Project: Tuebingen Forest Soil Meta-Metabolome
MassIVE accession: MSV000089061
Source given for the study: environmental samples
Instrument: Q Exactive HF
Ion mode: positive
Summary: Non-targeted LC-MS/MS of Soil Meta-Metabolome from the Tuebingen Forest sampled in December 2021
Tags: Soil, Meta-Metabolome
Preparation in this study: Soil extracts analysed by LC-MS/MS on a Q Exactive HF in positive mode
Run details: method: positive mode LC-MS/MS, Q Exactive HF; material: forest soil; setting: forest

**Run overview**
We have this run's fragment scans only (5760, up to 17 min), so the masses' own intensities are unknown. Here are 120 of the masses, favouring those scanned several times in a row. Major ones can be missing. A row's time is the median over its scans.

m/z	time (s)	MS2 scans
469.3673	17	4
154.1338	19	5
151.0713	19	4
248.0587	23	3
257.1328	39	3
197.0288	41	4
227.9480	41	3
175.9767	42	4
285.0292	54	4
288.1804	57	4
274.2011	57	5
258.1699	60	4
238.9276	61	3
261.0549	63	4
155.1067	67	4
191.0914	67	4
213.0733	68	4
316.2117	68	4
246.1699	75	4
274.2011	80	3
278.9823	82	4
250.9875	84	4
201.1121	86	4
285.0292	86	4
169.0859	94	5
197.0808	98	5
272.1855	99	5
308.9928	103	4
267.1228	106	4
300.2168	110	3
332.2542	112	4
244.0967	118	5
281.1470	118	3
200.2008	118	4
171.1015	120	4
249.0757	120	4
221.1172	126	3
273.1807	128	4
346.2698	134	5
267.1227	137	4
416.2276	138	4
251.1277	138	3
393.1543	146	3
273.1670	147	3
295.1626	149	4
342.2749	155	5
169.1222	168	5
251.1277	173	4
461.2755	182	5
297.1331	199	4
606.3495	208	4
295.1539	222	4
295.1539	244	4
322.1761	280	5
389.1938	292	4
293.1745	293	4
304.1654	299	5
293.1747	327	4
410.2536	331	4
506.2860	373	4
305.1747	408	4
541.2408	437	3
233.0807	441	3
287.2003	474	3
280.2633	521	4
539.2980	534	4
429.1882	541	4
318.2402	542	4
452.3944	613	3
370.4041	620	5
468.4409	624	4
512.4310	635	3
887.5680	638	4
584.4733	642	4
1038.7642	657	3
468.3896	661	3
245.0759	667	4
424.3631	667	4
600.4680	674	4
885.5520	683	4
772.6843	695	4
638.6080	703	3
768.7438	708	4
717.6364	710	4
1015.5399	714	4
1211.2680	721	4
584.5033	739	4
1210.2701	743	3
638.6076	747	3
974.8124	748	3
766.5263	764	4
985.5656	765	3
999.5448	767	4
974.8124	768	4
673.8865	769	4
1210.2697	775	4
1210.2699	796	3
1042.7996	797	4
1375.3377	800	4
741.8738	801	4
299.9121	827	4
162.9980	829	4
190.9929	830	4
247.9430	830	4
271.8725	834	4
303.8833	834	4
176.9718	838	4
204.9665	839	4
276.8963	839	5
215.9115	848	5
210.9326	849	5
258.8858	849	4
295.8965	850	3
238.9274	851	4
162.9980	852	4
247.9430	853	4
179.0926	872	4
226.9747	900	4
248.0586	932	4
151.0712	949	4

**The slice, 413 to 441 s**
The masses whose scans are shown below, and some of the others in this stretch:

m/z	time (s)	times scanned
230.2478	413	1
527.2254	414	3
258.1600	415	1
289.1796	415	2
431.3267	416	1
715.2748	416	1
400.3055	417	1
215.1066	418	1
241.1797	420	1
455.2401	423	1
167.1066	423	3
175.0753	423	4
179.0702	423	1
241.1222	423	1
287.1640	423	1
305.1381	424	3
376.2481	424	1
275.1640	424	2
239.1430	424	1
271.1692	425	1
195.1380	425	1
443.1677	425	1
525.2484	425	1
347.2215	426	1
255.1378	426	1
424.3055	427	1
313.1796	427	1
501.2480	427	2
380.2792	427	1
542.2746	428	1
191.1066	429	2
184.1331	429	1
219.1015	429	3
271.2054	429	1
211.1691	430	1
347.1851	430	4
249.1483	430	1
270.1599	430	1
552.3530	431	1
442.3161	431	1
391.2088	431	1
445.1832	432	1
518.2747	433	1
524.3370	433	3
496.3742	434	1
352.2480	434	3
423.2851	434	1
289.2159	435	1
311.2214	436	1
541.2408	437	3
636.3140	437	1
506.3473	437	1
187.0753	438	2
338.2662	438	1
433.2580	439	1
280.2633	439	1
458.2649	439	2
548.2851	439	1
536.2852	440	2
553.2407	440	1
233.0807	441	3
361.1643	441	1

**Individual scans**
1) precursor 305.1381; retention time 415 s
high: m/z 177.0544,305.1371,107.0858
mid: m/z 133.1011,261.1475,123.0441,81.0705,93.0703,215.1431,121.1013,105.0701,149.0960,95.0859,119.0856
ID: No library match. No confident formula. Small ions: 123.0441 C7H7O2+, 119.0856 C9H11+, 107.0858 C8H11+, 105.0701 C8H9+, 95.0859 C7H11+, 93.0703 C7H9+, 81.0705 C6H9+.

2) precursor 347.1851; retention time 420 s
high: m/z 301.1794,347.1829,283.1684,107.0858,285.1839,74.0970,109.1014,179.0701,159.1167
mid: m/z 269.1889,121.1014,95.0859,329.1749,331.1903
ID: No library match. No confident formula. Losses from the precursor: H2O to 329.1749, CH2O2 to 301.1794. Small ions: 109.1014 C8H13+, 107.0858 C8H11+, 95.0859 C7H11+, 74.0970 C4H12N+.

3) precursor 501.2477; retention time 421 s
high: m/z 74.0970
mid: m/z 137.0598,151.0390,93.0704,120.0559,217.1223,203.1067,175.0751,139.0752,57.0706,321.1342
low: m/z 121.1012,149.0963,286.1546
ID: Tentative composition C28H37O8+.
Assigned peaks: 57.0706 C4H9+; 93.0704 C7H9+; 137.0598 C8H9O2+; 139.0752 C8H11O2+; 151.0390 C8H7O3+; 175.0751 C11H11O2+; 203.1067 C13H15O2+; 217.1223 C14H17O2+; 321.1342 C17H21O6+

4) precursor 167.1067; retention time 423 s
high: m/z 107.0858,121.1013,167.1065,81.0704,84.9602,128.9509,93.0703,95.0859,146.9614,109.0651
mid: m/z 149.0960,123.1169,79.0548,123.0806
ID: The ion is C10H15O2+.
Assigned peaks: 79.0548 C6H7+; 81.0704 C6H9+; 93.0703 C7H9+; 95.0859 C7H11+; 107.0858 C8H11+; 109.0651 C7H9O+; 123.1169 C9H15+; 167.1065 C10H15O2+ (precursor)

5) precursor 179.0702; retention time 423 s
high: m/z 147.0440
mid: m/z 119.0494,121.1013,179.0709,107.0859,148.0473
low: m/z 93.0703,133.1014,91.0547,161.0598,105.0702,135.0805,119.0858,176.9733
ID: The ion is C10H11O3+.
Assigned peaks: 91.0547 C7H7+; 93.0703 C7H9+; 105.0702 C8H9+; 107.0859 C8H11+; 119.0494 C8H7O+; 147.0440 C9H7O2+; 161.0598 C10H9O2+; 179.0709 C10H11O3+ (precursor)

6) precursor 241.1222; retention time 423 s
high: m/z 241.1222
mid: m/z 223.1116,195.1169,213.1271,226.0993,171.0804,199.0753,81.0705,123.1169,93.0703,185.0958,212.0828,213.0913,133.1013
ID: The ion is C16H17O2+.
Assigned peaks: 81.0705 C6H9+; 93.0703 C7H9+; 171.0804 C12H11O+; 185.0958 C13H13O+; 195.1169 C15H15+; 199.0753 C13H11O2+; 212.0828 C14H12O2+•; 213.0913 C14H13O2+; 213.1271 C15H17O+; 223.1116 C16H15O+; 226.0993 C15H14O2+•; 241.1222 C16H17O2+ (precursor)

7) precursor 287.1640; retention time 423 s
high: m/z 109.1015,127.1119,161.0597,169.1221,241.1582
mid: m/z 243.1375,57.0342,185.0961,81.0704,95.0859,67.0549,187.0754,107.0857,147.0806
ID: The ion is C18H23O3+.
Assigned peaks: 57.0342 C3H5O+; 67.0549 C5H7+; 81.0704 C6H9+; 95.0859 C7H11+; 107.0857 C8H11+; 109.1015 C8H13+; 127.1119 C8H15O+; 161.0597 C10H9O2+; 169.1221 C10H17O2+; 185.0961 C13H13O+; 187.0754 C12H11O2+; 243.1375 C16H19O2+

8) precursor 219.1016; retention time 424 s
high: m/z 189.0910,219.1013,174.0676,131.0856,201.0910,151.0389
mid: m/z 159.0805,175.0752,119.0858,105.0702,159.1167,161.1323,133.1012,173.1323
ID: The ion is C13H15O3+.
Possible structures (probability): COc1cc(C2OCC3COCC32)ccc1O as [M+H-H2O]+, p=8%; 6-(4-hydroxy-3-methoxyphenyl)hexa-3,5-dien-2-one, COc1cc(C=CC=CC(C)=O)ccc1O as [M+H]+, p=7%; CC(=O)c1ccc2c(c1)C(O)C(C(C)(C)O)O2 as [M+H-H2O]+, p=6%; none of these, p=79%
Assigned peaks: 105.0702 C8H9+; 119.0858 C9H11+; 151.0389 C8H7O3+; 159.0805 C11H11O+; 174.0676 C11H10O2+•; 175.0752 C11H11O2+; 189.0910 C12H13O2+; 201.0910 C13H13O2+; 219.1013 C13H15O3+ (precursor)

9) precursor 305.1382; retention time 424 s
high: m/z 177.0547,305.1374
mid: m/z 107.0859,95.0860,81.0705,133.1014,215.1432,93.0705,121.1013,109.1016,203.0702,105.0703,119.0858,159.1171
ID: The ion is C17H21O5+.
Assigned peaks: 81.0705 C6H9+; 93.0705 C7H9+; 95.0860 C7H11+; 105.0703 C8H9+; 107.0859 C8H11+; 109.1016 C8H13+; 119.0858 C9H11+; 177.0547 C10H9O3+; 203.0702 C12H11O3+; 215.1432 C15H19O+; 305.1374 C17H21O5+ (precursor)

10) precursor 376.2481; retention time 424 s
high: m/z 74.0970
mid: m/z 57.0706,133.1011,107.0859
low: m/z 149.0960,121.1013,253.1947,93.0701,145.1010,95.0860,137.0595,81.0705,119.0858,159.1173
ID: The ion is C22H34NO4+.
Assigned peaks: 57.0706 C4H9+; 81.0705 C6H9+; 93.0701 C7H9+; 95.0860 C7H11+; 107.0859 C8H11+; 119.0858 C9H11+; 137.0595 C8H9O2+; 253.1947 C19H25+

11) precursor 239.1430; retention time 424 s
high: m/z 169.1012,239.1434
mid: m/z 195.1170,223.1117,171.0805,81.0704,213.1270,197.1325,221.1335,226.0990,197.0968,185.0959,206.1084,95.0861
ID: The ion is C17H19O+.
Assigned peaks: 81.0704 C6H9+; 95.0861 C7H11+; 169.1012 C13H13+; 171.0805 C12H11O+; 185.0959 C13H13O+; 195.1170 C15H15+; 197.0968 C14H13O+; 197.1325 C15H17+; 213.1270 C15H17O+; 221.1335 C17H17+; 223.1117 C16H15O+; 239.1434 C17H19O+ (precursor)

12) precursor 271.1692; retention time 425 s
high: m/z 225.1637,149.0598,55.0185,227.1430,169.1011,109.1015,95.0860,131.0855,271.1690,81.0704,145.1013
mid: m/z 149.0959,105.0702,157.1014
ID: The ion is C18H23O2+.
Assigned peaks: 55.0185 C3H3O+; 81.0704 C6H9+; 95.0860 C7H11+; 105.0702 C8H9+; 109.1015 C8H13+; 149.0598 C9H9O2+; 157.1014 C12H13+; 169.1011 C13H13+; 225.1637 C17H21+; 227.1430 C16H19O+; 271.1690 C18H23O2+ (precursor)

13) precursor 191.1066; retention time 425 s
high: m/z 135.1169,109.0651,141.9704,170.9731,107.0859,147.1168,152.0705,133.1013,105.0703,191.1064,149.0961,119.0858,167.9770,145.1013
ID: The ion is C12H15O2+.
Assigned peaks: 105.0703 C8H9+; 107.0859 C8H11+; 109.0651 C7H9O+; 119.0858 C9H11+; 135.1169 C10H15+; 147.1168 C11H15+; 191.1064 C12H15O2+ (precursor)

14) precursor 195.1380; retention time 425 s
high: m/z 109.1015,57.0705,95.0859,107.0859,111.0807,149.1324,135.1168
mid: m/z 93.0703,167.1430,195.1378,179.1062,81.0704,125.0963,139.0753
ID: The ion is C12H19O2+.
Assigned peaks: 57.0705 C4H9+; 81.0704 C6H9+; 93.0703 C7H9+; 95.0859 C7H11+; 107.0859 C8H11+; 109.1015 C8H13+; 111.0807 C7H11O+; 125.0963 C8H13O+; 135.1168 C10H15+; 139.0753 C8H11O2+; 149.1324 C11H17+; 167.1430 C11H19O+; 179.1062 C11H15O2+; 195.1378 C12H19O2+ (precursor)

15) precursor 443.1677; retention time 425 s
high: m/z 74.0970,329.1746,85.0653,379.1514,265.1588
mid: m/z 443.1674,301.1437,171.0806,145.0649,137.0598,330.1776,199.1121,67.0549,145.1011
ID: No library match. No confident formula. Small ions: 85.0653 C5H9O+, 74.0970 C4H12N+, 67.0549 C5H7+.

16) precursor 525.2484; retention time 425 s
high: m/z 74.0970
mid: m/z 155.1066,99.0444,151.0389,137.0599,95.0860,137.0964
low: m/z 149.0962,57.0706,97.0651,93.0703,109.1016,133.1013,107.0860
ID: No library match. No confident formula. Small ions: 155.1066 C9H15O2+, 151.0389 C8H7O3+, 137.0964 C9H13O+, 109.1016 C8H13+, 107.0860 C8H11+, 99.0444 C5H7O2+, 97.0651 C6H9O+, 95.0860 C7H11+, 93.0703 C7H9+, 74.0970 C4H12N+.

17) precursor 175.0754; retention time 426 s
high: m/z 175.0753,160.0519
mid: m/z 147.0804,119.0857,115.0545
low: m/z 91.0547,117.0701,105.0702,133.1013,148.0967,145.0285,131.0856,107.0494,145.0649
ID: The ion is C11H11O2+.
Assigned peaks: 91.0547 C7H7+; 105.0702 C8H9+; 107.0494 C7H7O+; 115.0545 C9H7+; 117.0701 C9H9+; 119.0857 C9H11+; 145.0285 C9H5O2+; 145.0649 C10H9O+; 160.0519 C10H8O2+•; 175.0753 C11H11O2+ (precursor)

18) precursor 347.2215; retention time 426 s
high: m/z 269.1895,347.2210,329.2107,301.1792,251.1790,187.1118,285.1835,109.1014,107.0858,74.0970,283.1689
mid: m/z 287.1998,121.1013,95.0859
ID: Likely formula C21H30O4 ([M+H]+, ion C21H31O4+).
Assigned peaks: 95.0859 C7H11+; 107.0858 C8H11+; 109.1014 C8H13+; 187.1118 C13H15O+; 251.1790 C19H23+; 283.1689 C19H23O2+; 347.2210 C21H31O4+ (precursor)

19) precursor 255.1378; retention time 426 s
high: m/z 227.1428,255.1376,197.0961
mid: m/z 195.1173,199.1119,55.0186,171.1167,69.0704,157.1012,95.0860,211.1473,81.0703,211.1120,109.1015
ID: The ion is C17H19O2+.
Possible structures (probability): 2-methylhexadeca-2,4,6,8,10,12,14-heptaenedial, CC(C=O)=CC=CC=CC=CC=CC=CC=CC=O as [M+H]+, p=6%; CC1(C(=O)O)CCCC2(C)c3ccccc3C(=O)CC12 as [M+H-H2O]+, p=5%; none of these, p=89%
Assigned peaks: 55.0186 C3H3O+; 69.0704 C5H9+; 81.0703 C6H9+; 95.0860 C7H11+; 109.1015 C8H13+; 157.1012 C12H13+; 171.1167 C13H15+; 195.1173 C15H15+; 197.0961 C14H13O+; 199.1119 C14H15O+; 211.1120 C15H15O+; 227.1428 C16H19O+; 255.1376 C17H19O2+ (precursor)

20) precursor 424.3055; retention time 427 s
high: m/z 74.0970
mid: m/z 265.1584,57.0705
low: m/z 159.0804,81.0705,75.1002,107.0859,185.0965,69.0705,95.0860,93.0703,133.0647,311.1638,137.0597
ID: The ion is C24H42NO5+.
Assigned peaks: 57.0705 C4H9+; 69.0705 C5H9+; 81.0705 C6H9+; 93.0703 C7H9+; 95.0860 C7H11+; 107.0859 C8H11+; 133.0647 C9H9O+; 159.0804 C11H11O+; 185.0965 C13H13O+

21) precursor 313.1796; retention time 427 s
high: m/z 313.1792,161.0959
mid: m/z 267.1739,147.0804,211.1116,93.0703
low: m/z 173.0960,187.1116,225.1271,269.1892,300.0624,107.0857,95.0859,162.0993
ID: Likely formula C20H24O3 ([M+H]+, ion C20H25O3+).
Assigned peaks: 93.0703 C7H9+; 95.0859 C7H11+; 107.0857 C8H11+; 161.0959 C11H13O+; 173.0960 C12H13O+; 187.1116 C13H15O+; 211.1116 C15H15O+; 225.1271 C16H17O+; 313.1792 C20H25O3+ (precursor)

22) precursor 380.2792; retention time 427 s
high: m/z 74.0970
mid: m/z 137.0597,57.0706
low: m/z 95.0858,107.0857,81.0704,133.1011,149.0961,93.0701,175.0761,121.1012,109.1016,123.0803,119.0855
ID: The ion is C22H38NO4+.
Assigned peaks: 57.0706 C4H9+; 74.0970 C4H12N+; 81.0704 C6H9+; 93.0701 C7H9+; 95.0858 C7H11+; 107.0857 C8H11+; 109.1016 C8H13+; 119.0855 C9H11+; 137.0597 C8H9O2+; 175.0761 C11H11O2+

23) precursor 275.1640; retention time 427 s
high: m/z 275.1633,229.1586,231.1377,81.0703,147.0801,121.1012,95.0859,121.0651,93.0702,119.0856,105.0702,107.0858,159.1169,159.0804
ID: The ion is C17H23O3+.
Possible structures for C17H22O3 [M+H]+ (probability): Podocarpic acid, CC1(C(=O)O)CCCC2(C)c3cc(O)ccc3CCC12, p=33%; C=C1CCCC2(C)Cc3occ(C)c3C(OC(C)=O)C12, p=4%; none of these, p=63%
Assigned peaks: 81.0703 C6H9+; 93.0702 C7H9+; 95.0859 C7H11+; 105.0702 C8H9+; 107.0858 C8H11+; 119.0856 C9H11+; 121.0651 C8H9O+; 159.0804 C11H11O+; 229.1586 C16H21O+; 231.1377 C15H19O2+; 275.1633 C17H23O3+ (precursor)

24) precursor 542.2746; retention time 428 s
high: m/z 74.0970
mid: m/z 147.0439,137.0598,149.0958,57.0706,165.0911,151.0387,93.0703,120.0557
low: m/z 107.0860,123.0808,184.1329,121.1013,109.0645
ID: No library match. No confident formula. Small ions: 120.0557 C6H6N3+, 107.0860 C8H11+, 93.0703 C7H9+, 74.0970 C4H12N+.

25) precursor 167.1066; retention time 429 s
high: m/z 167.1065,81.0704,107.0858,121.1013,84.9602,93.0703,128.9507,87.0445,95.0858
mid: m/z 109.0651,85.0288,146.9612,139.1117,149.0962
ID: The ion is C10H15O2+.
Assigned peaks: 81.0704 C6H9+; 85.0288 C4H5O2+; 87.0445 C4H7O2+; 93.0703 C7H9+; 95.0858 C7H11+; 107.0858 C8H11+; 109.0651 C7H9O+; 139.1117 C9H15O+; 167.1065 C10H15O2+ (precursor)

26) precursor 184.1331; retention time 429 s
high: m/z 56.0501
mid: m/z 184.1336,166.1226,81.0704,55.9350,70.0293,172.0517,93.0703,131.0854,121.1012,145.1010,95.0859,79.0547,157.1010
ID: The ion is C10H18NO2+.
Assigned peaks: 56.0501 C3H6N+; 70.0293 C3H4NO+; 79.0547 C6H7+; 81.0704 C6H9+; 93.0703 C7H9+; 95.0859 C7H11+; 166.1226 C10H16NO+; 184.1336 C10H18NO2+ (precursor)

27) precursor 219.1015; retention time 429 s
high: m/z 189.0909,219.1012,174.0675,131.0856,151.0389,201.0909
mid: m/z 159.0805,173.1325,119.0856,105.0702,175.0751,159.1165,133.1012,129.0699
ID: The ion is C13H15O3+.
Assigned peaks: 105.0702 C8H9+; 119.0856 C9H11+; 129.0699 C10H9+; 151.0389 C8H7O3+; 159.0805 C11H11O+; 174.0675 C11H10O2+•; 175.0751 C11H11O2+; 189.0909 C12H13O2+; 201.0909 C13H13O2+; 219.1012 C13H15O3+ (precursor)

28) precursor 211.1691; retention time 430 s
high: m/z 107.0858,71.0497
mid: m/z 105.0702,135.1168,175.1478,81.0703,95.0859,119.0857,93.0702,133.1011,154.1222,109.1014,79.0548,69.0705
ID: Likely formula C13H22O2 ([M+H]+, ion C13H23O2+).
Possible structures for C13H22O2 [M+H]+ (probability): CC(=O)CCC=C(C)CCC(=O)C(C)C (in silico), p=9%; C=C1CCC(O)C(C)(C)C1CCC(C)=O, p=7%; 4-(4-hydroxy-2,6,6-trimethylcyclohexen-1-yl)butan-2-one, CC(=O)CCC1=C(C)CC(O)CC1(C)C, p=4%; none of these, p=80%
Assigned peaks: 69.0705 C5H9+; 71.0497 C4H7O+; 79.0548 C6H7+; 81.0703 C6H9+; 93.0702 C7H9+; 95.0859 C7H11+; 105.0702 C8H9+; 107.0858 C8H11+; 109.1014 C8H13+; 135.1168 C10H15+; 175.1478 C13H19+

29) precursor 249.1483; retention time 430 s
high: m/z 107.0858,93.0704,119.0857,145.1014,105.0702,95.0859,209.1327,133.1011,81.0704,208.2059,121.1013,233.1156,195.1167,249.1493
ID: Likely formula C15H20O3 ([M+H]+, ion C15H21O3+).
Possible structures for C15H20O3 [M+H]+ (probability): Atractylenolide III, C=C1CCCC2(C)CC3(O)OC(=O)C(C)=C3CC12, p=24%; Eremofortin B, CC(C)=C1CC2(C)C(=CC1=O)C1OC1C(O)C2C (in silico), p=11%; none of these, p=65%
Assigned peaks: 81.0704 C6H9+; 93.0704 C7H9+; 95.0859 C7H11+; 105.0702 C8H9+; 107.0858 C8H11+; 119.0857 C9H11+; 195.1167 C15H15+; 249.1493 C15H21O3+ (precursor)

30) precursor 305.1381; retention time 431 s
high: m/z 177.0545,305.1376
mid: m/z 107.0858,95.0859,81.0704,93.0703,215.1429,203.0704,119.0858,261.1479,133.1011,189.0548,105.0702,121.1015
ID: The ion is C17H21O5+.
Assigned peaks: 81.0704 C6H9+; 93.0703 C7H9+; 95.0859 C7H11+; 105.0702 C8H9+; 107.0858 C8H11+; 119.0858 C9H11+; 177.0545 C10H9O3+; 189.0548 C11H9O3+; 203.0704 C12H11O3+; 215.1429 C15H19O+; 305.1376 C17H21O5+ (precursor)

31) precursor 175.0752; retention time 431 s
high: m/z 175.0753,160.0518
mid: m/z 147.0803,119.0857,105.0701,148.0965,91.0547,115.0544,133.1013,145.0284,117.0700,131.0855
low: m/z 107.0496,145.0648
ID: The ion is C11H11O2+.
Assigned peaks: 91.0547 C7H7+; 105.0701 C8H9+; 107.0496 C7H7O+; 115.0544 C9H7+; 117.0700 C9H9+; 119.0857 C9H11+; 145.0284 C9H5O2+; 145.0648 C10H9O+; 160.0518 C10H8O2+•; 175.0753 C11H11O2+ (precursor)

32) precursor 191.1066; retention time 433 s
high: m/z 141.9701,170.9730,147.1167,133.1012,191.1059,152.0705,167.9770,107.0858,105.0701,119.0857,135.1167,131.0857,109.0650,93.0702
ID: The ion is C12H15O2+.
Assigned peaks: 93.0702 C7H9+; 105.0701 C8H9+; 107.0858 C8H11+; 109.0650 C7H9O+; 119.0857 C9H11+; 135.1167 C10H15+; 147.1167 C11H15+; 191.1059 C12H15O2+ (precursor)

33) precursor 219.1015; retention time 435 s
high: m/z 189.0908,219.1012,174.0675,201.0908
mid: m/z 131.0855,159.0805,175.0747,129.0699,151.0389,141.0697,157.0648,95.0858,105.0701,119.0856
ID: The ion is C13H15O3+.
Assigned peaks: 95.0858 C7H11+; 105.0701 C8H9+; 119.0856 C9H11+; 129.0699 C10H9+; 141.0697 C11H9+; 151.0389 C8H7O3+; 157.0648 C11H9O+; 159.0805 C11H11O+; 174.0675 C11H10O2+•; 189.0908 C12H13O2+; 201.0908 C13H13O2+; 219.1012 C13H15O3+ (precursor)

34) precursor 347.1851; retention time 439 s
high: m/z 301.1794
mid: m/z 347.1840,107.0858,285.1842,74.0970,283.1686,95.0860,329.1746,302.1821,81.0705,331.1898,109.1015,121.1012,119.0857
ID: Likely formula C20H26O5 ([M+H]+, ion C20H27O5+).
Assigned peaks: 81.0705 C6H9+; 95.0860 C7H11+; 107.0858 C8H11+; 109.1015 C8H13+; 119.0857 C9H11+; 329.1746 C20H25O4+; 347.1840 C20H27O5+ (precursor)

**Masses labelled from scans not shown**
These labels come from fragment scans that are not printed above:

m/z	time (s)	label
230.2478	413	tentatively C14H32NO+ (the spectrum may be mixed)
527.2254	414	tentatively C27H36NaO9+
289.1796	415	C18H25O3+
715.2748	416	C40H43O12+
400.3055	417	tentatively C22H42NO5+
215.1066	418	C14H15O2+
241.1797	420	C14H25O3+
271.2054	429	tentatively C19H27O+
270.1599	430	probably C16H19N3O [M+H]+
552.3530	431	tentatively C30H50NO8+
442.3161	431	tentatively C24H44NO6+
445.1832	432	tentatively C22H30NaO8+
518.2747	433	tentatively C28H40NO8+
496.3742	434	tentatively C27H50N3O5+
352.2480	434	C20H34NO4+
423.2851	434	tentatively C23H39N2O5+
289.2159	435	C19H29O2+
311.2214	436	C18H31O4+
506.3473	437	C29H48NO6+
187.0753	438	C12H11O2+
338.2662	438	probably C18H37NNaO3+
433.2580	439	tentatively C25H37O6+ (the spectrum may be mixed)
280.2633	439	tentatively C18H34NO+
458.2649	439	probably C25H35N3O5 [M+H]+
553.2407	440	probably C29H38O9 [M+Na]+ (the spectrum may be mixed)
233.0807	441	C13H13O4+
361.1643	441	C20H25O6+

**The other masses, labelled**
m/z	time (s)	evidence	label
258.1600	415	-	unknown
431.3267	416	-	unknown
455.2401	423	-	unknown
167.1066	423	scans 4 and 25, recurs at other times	C10H15O2+ (perhaps background, or a peak's tail)
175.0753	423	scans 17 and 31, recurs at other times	C11H11O2+ (perhaps background, or a peak's tail)
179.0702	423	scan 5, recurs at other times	C10H11O3+ (perhaps background, or a peak's tail)
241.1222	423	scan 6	C16H17O2+
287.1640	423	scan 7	C18H23O3+
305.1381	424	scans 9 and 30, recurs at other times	C17H21O5+ (perhaps background, or a peak's tail)
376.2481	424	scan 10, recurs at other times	C22H34NO4+ (perhaps background, or a peak's tail)
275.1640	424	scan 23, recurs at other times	C17H23O3+ (perhaps background, or a peak's tail)
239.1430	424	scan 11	C17H19O+
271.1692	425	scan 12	C18H23O2+
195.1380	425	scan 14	C12H19O2+
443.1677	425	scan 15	unknown
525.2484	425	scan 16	unknown
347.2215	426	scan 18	probably C21H30O4 [M+H]+
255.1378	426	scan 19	C17H19O2+
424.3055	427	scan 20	C24H42NO5+
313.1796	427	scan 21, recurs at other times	probably C20H24O3 [M+H]+ (perhaps background, or a peak's tail)
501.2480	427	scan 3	tentatively C28H37O8+
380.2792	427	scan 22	C22H38NO4+
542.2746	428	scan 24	unknown
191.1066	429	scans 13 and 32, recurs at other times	C12H15O2+ (perhaps background, or a peak's tail)
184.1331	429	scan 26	C10H18NO2+
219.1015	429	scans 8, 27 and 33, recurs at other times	C13H15O3+ (perhaps background, or a peak's tail)
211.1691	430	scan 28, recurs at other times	probably C13H22O2 [M+H]+ (perhaps background, or a peak's tail)
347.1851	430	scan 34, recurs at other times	probably C20H26O5 [M+H]+ (perhaps background, or a peak's tail)
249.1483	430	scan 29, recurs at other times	probably C15H20O3 [M+H]+ (perhaps background, or a peak's tail)
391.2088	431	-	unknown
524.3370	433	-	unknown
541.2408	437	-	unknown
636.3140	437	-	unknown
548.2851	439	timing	probably [M+NH4]+ of the molecule that gives 553.2407 (C29H38O9)
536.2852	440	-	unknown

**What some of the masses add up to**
- At 440 s, 2 masses probably come from one molecule, C29H38O9: 553.2407 [M+Na]+ and 548.2851 [M+NH4]+.